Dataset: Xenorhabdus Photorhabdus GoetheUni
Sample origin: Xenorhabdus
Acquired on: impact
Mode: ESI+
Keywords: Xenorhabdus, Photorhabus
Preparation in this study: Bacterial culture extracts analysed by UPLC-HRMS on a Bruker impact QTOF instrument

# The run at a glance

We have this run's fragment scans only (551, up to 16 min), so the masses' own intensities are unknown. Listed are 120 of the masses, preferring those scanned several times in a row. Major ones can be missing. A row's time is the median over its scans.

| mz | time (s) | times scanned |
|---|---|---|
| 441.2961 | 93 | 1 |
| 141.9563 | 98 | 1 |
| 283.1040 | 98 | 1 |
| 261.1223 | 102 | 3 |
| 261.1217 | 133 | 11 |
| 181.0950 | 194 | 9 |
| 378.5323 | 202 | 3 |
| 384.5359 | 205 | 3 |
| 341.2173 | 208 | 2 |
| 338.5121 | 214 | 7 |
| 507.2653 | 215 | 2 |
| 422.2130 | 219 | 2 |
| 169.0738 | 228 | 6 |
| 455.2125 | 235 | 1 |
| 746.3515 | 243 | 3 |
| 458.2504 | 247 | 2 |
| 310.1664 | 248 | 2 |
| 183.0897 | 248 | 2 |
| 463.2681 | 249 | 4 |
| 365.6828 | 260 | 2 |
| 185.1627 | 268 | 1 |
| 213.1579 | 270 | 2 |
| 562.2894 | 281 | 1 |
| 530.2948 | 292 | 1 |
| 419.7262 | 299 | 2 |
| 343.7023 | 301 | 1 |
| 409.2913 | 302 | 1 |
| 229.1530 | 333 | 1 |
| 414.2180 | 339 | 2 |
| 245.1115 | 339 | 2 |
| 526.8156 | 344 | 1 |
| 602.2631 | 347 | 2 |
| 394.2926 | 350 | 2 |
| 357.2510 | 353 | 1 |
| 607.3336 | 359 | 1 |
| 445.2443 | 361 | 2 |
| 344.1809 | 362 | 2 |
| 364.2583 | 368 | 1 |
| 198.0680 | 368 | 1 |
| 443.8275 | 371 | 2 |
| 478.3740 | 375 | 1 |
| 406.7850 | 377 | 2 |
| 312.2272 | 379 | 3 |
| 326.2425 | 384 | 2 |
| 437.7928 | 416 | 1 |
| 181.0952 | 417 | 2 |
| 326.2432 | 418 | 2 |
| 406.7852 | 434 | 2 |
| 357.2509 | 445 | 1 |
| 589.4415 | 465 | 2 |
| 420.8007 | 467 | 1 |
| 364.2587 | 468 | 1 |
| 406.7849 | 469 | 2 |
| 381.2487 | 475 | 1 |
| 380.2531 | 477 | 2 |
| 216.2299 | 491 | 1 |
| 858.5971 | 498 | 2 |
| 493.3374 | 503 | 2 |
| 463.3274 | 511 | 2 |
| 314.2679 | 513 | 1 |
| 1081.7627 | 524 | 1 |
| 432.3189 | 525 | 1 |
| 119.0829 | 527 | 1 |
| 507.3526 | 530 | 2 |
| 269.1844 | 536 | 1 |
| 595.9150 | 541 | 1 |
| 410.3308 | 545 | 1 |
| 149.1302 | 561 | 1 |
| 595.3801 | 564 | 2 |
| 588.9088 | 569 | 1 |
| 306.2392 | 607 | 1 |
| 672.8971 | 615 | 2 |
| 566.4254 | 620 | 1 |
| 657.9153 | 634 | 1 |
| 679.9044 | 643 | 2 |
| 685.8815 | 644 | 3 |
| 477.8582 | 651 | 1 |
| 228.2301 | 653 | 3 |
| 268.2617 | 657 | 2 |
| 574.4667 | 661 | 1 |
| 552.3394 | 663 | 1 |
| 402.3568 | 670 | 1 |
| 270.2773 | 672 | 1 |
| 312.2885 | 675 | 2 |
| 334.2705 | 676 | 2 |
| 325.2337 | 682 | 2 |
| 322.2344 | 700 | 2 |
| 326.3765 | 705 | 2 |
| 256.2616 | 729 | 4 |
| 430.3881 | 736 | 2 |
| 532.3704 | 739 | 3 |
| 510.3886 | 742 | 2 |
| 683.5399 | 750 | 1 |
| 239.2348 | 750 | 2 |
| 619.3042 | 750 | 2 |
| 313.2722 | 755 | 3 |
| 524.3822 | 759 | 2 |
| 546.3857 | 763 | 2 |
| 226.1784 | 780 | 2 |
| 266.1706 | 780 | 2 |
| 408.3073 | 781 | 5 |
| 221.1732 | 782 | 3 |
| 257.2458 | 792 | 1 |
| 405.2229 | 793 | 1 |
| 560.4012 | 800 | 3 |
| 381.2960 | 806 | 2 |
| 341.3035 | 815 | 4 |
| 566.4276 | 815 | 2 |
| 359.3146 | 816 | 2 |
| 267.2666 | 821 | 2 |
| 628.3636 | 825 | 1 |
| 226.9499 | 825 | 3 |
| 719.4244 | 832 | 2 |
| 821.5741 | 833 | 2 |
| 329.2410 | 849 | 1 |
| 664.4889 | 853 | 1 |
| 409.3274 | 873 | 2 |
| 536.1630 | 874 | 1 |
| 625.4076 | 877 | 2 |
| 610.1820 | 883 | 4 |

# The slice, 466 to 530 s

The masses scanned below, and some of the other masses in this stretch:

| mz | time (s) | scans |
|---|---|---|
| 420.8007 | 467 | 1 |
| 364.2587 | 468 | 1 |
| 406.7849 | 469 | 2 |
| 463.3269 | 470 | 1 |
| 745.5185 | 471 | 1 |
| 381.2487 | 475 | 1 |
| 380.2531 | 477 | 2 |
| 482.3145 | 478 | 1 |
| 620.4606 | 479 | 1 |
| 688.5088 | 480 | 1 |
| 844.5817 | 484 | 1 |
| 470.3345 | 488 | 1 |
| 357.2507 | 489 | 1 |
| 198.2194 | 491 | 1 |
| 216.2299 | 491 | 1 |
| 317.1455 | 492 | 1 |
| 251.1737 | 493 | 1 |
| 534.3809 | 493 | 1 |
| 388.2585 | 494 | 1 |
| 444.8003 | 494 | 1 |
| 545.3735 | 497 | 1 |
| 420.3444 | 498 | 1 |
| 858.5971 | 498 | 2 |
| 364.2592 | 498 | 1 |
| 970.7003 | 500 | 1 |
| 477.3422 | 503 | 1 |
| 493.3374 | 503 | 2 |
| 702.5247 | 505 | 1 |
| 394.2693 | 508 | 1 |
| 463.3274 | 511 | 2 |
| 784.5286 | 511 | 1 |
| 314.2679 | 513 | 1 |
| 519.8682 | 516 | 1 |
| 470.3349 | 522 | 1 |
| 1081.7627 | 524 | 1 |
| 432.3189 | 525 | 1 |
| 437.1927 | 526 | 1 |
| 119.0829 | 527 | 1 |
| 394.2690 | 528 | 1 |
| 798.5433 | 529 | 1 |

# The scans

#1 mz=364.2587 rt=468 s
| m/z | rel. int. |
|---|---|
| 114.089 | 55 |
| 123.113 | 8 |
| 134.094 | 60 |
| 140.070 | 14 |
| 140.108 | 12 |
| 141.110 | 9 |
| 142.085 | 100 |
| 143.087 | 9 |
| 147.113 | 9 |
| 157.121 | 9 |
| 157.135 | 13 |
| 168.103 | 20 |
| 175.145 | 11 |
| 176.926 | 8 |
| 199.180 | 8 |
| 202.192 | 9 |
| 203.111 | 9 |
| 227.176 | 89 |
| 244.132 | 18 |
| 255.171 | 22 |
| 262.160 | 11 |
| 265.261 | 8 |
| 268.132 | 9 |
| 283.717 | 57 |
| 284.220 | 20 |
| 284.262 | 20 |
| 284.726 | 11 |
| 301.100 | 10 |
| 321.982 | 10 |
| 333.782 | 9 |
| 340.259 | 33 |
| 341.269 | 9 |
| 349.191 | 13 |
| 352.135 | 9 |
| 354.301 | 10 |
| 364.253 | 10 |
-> Candidate ion formulas, none certain: C20H34N3O3+, score 0.34; C18H39NO4P+, score 0.10. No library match.

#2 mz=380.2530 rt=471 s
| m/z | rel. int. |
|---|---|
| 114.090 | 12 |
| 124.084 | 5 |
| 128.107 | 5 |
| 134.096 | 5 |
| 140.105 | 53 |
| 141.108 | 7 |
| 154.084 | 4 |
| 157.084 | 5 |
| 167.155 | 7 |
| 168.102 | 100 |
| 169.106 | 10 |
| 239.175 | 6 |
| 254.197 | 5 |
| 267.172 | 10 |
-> Ion formula probably C20H34N3O4+. Confidence 0.58.
Assigned peaks: 114.090 = C6H12NO+ | 124.084 = C6H10N3+ | 128.107 = C7H14NO+ | 134.096 = C9H12N+ | 140.105 = C8H14NO+ | 154.084 = C8H12NO2+ | 157.084 = C8H13O3+ | 167.155 = C10H19N2+ | 168.102 = C9H14NO2+ | 267.172 = C19H23O+

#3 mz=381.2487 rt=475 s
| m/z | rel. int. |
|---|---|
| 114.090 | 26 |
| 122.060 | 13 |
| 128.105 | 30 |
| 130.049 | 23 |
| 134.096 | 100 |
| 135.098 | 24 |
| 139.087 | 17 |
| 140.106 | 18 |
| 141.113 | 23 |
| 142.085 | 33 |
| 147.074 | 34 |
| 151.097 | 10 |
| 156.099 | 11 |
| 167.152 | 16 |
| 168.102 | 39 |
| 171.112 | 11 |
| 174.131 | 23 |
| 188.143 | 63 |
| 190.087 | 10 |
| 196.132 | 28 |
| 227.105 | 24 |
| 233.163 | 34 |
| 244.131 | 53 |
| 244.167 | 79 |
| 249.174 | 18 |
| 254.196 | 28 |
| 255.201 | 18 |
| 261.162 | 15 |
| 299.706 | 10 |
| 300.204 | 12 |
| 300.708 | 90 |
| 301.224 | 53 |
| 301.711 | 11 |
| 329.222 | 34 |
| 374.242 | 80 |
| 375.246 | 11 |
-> By mass alone: 139.087 C7H11N2O+, 134.096 C9H12N+. Formula: undetermined. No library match.

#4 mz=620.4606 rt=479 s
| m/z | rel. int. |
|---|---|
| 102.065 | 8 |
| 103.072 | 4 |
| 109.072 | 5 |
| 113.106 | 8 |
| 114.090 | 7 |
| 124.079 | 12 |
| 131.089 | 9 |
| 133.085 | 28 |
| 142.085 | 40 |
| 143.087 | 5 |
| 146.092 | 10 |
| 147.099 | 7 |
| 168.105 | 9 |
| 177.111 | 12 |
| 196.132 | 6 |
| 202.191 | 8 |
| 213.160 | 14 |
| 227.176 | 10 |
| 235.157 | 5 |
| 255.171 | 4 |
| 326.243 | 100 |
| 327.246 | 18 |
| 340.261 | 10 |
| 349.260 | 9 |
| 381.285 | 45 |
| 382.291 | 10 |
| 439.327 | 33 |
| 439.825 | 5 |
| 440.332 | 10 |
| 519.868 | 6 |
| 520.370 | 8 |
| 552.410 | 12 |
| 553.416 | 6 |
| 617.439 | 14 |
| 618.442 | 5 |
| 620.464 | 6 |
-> By mass alone: 113.106 C6H13N2+. Candidate ion formulas, none certain: C35H62N3O6+, score 0.19. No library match.

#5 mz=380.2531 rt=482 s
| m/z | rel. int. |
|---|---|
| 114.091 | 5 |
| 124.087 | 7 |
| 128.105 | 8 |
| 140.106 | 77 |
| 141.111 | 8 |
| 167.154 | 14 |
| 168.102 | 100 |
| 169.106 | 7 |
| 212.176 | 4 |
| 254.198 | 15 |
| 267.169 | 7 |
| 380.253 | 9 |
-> Ion formula probably C20H34N3O4+. Confidence 0.58.
Assigned peaks: 114.091 = C6H12NO+ | 124.087 = C6H10N3+ | 128.105 = C7H14NO+ | 140.106 = C8H14NO+ | 167.154 = C10H19N2+ | 168.102 = C9H14NO2+ | 380.253 = C20H34N3O4+ (precursor)

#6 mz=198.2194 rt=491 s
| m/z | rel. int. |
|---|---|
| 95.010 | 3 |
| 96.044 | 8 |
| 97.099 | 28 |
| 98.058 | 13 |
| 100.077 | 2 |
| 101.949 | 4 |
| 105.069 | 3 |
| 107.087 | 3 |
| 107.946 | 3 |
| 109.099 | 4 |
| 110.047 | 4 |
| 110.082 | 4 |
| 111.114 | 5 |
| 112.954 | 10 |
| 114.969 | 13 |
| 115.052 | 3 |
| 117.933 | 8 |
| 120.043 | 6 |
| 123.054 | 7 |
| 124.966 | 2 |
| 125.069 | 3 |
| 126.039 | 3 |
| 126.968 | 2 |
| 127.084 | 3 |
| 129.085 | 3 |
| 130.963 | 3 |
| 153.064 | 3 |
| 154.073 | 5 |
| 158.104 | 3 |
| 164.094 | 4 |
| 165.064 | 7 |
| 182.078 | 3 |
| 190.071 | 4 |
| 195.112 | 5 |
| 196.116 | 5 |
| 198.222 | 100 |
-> Ion formula probably C13H28N+. This scan alone may not settle the call.

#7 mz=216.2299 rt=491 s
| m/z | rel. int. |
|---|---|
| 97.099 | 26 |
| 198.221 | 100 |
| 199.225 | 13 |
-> Tentatively the lipid SPB 13:0;O (C13H29NO, [M+H]+). Confidence 0.58.
Assigned peaks: 97.099 = C7H13+ | 198.221 = C13H28N+ (loss of H2O)

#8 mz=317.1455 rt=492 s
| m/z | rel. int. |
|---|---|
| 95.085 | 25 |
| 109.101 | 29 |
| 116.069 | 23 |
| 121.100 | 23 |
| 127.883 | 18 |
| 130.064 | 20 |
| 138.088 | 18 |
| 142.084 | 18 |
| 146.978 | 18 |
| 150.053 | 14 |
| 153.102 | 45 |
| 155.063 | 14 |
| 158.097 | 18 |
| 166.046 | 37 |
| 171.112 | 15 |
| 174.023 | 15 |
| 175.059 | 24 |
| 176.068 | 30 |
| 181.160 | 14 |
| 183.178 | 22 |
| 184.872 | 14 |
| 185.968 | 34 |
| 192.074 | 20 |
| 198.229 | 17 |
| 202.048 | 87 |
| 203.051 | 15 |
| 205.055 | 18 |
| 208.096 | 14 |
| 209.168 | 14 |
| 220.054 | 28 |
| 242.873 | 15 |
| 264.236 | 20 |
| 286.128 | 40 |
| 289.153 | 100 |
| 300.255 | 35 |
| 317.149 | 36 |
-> By mass alone: 116.069 C5H10NO2+, 109.101 C8H13+. Formula: undetermined. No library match.

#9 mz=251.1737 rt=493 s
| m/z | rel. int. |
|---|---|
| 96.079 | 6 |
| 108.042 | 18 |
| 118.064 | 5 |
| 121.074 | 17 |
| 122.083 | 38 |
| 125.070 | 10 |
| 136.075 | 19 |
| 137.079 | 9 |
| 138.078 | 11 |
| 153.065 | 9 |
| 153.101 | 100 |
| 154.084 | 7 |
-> C14H23N2O2+; most likely C14H22N2O2 as [M+H]+. No structure assigned. Confidence 0.84.
Assigned peaks: 96.079 = C6H10N+ | 108.042 = C6H6NO+ | 118.064 = C8H8N+ | 121.074 = C7H9N2+ | 125.070 = C6H9N2O+ | 136.075 = C8H10NO+ | 153.065 = C7H9N2O2+ (loss of C7H14) | 153.101 = C8H13N2O+ (loss of C6H10O) | 154.084 = C8H12NO2+ (loss of C6H11N)

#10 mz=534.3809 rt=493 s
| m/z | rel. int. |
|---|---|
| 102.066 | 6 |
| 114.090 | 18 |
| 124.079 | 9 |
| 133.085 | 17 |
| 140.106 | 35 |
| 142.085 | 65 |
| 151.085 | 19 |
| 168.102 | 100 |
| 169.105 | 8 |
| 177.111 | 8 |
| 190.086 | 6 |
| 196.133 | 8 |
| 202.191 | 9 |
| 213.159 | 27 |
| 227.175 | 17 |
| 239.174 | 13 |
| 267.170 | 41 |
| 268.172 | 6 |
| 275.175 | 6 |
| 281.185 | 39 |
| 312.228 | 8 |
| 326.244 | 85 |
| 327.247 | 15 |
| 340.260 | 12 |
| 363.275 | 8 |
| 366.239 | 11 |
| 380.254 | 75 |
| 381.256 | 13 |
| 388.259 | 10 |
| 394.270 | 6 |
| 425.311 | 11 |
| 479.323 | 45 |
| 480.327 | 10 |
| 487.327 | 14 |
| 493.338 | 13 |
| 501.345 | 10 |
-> Candidate ion formulas, none certain: C31H52NO6+, score 0.11. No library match.

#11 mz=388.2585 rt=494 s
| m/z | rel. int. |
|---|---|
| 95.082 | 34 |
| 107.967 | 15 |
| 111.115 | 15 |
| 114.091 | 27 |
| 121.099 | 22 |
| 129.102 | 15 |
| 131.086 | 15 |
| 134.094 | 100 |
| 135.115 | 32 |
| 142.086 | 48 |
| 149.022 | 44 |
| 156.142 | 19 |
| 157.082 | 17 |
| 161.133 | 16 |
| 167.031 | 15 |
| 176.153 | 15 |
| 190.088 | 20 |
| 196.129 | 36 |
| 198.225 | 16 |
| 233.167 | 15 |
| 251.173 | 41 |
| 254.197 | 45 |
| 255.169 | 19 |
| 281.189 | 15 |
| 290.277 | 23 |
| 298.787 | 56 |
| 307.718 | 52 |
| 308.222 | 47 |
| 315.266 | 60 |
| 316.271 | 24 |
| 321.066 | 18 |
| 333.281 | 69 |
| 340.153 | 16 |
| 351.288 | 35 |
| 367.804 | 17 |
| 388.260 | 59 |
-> By mass alone: 111.115 C8H15+. Formula: undetermined. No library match.

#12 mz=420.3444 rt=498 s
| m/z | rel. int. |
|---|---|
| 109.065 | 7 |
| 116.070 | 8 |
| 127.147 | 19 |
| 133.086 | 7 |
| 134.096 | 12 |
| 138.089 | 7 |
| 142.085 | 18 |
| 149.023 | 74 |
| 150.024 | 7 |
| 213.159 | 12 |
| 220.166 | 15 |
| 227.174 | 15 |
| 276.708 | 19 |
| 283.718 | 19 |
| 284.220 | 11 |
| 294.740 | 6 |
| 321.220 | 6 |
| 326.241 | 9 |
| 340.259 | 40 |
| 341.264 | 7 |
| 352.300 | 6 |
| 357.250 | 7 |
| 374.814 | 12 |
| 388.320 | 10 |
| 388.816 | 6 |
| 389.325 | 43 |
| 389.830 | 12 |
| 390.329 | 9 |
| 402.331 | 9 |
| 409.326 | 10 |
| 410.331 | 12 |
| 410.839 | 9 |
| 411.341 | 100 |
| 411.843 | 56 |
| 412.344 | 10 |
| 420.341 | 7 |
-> By mass alone: 127.147 C9H19+, 116.070 C5H10NO2+. Formula: undetermined. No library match.

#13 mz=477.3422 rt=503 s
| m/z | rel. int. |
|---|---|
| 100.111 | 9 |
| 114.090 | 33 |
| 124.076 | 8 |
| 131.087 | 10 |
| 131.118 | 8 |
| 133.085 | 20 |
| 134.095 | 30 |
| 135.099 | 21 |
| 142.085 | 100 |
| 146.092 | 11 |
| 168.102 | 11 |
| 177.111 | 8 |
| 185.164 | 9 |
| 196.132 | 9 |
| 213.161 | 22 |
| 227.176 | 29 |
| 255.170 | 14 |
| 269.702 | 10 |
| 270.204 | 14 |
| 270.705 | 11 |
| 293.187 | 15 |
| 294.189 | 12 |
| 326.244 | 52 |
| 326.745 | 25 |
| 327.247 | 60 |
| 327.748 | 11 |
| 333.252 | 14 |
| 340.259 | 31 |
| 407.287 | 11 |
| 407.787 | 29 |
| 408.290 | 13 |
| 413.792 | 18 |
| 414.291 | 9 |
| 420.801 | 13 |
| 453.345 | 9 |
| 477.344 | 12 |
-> By mass alone: 135.099 C6H15O3+, 124.076 C7H10NO+, 100.111 C6H14N+. Formula: undetermined. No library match.

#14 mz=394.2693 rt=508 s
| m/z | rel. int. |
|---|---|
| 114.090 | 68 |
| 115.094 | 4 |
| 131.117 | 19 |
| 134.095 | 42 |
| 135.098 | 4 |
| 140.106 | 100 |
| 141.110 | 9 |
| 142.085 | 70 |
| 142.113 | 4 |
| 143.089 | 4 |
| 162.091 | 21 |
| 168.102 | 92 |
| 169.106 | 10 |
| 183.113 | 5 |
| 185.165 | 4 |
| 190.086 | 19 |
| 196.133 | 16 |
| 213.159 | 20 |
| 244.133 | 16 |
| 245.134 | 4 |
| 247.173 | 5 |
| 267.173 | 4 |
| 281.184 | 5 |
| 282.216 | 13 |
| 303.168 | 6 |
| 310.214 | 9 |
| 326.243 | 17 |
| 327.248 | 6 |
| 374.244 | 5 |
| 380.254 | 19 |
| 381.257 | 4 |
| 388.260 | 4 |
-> Ion formula probably C21H36N3O4+. Confidence 0.51.
Assigned peaks: 114.090 = C6H12NO+ | 131.117 = C6H15N2O+ | 134.095 = C9H12N+ | 140.106 = C8H14NO+ | 142.085 = C7H12NO2+ | 162.091 = C10H12NO+ | 168.102 = C9H14NO2+ | 183.113 = C9H15N2O2+ | 185.165 = C10H21N2O+ | 190.086 = C11H12NO2+ | 196.133 = C11H18NO2+ | 267.173 = C19H23O+ | 326.243 = C17H32N3O3+ (loss of C4H4O) | 380.254 = C20H34N3O4+ (loss of CH2)

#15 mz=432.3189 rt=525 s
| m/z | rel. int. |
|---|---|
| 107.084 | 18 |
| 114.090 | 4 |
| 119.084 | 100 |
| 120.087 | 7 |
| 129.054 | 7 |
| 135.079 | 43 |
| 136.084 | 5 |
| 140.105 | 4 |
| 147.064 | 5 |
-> Candidate ion formulas, none certain: C25H42N3O3+, score 0.12. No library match.

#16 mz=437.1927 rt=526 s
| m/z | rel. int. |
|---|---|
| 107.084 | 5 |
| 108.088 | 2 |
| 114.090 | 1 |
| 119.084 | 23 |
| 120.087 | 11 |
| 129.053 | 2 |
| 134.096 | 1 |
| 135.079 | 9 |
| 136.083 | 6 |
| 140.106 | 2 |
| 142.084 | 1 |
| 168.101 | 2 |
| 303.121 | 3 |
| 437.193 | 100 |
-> Tentatively Dimethyldibenzylidene sorbitol, Cc1ccc(C2OC3COC(c4ccc(C)c(C)c4)OC3C(C(O)CO)O2)cc1C or a related isomer (C24H30O6, [M+Na]+). This scan alone may not settle the call. Confidence 0.52.
Assigned peaks: 119.084 = C9H11+ | 129.053 = C6H9O3+ | 135.079 = C9H11O+ | 303.121 = C17H19O5+ | 437.193 = C24H30NaO6+ (precursor)
Possible structures for C24H30O6 [M+Na]+ (probability): 16% Dimethyldibenzylidene sorbitol, Cc1ccc(C2OC3COC(c4ccc(C)c(C)c4)OC3C(C(O)CO)O2)cc1C | 15% CCc1ccc(C2OC3COC(c4ccc(CC)cc4)OC3C(C(O)CO)O2)cc1 | 3% Cc1cc(C)cc(C2OC3COC(c4cc(C)cc(C)c4)OC3C(C(O)CO)O2)c1 | 66% none of these

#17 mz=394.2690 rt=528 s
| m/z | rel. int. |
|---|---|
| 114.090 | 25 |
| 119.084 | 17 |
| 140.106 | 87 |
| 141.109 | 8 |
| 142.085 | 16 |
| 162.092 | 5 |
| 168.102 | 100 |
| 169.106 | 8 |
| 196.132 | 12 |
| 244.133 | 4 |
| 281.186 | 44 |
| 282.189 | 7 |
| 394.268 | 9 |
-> Ion formula probably C21H36N3O4+. Confidence 0.51.
Assigned peaks: 114.090 = C6H12NO+ | 119.084 = C9H11+ | 140.106 = C8H14NO+ | 142.085 = C7H12NO2+ | 168.102 = C9H14NO2+ | 196.132 = C11H18NO2+ | 394.268 = C21H36N3O4+ (precursor)

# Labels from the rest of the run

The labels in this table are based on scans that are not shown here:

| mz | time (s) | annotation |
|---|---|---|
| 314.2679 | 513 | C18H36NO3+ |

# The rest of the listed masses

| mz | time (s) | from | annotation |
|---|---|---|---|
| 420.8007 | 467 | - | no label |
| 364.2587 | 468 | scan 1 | no label |
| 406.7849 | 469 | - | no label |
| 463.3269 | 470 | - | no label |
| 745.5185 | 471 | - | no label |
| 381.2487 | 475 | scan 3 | no label |
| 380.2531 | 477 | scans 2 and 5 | tentatively C20H34N3O4+ |
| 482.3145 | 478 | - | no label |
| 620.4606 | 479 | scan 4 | no label |
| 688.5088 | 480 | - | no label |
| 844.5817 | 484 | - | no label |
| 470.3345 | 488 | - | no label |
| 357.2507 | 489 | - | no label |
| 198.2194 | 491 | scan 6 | tentatively C13H28N+ |
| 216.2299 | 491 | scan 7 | tentatively SPB 13:0;O, C13H29NO [M+H]+ |
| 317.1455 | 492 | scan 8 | no label |
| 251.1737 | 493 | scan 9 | probably C14H22N2O2 [M+H]+ |
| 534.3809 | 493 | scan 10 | no label |
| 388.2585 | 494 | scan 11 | no label |
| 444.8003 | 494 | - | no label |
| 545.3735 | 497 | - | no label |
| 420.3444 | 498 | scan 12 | no label |
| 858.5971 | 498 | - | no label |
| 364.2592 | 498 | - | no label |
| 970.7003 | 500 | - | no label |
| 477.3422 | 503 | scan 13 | no label |
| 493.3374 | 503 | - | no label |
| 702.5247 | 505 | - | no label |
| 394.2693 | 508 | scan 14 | tentatively C21H36N3O4+ |
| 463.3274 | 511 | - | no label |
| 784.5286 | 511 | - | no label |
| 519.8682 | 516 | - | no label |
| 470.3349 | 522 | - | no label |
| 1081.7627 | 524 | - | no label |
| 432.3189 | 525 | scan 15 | no label |
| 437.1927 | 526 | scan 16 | tentatively Dimethyldibenzylidene sorbitol or an isomer, C24H30O6 [M+Na]+ |
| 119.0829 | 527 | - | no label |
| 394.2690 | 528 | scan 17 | tentatively C21H36N3O4+ |
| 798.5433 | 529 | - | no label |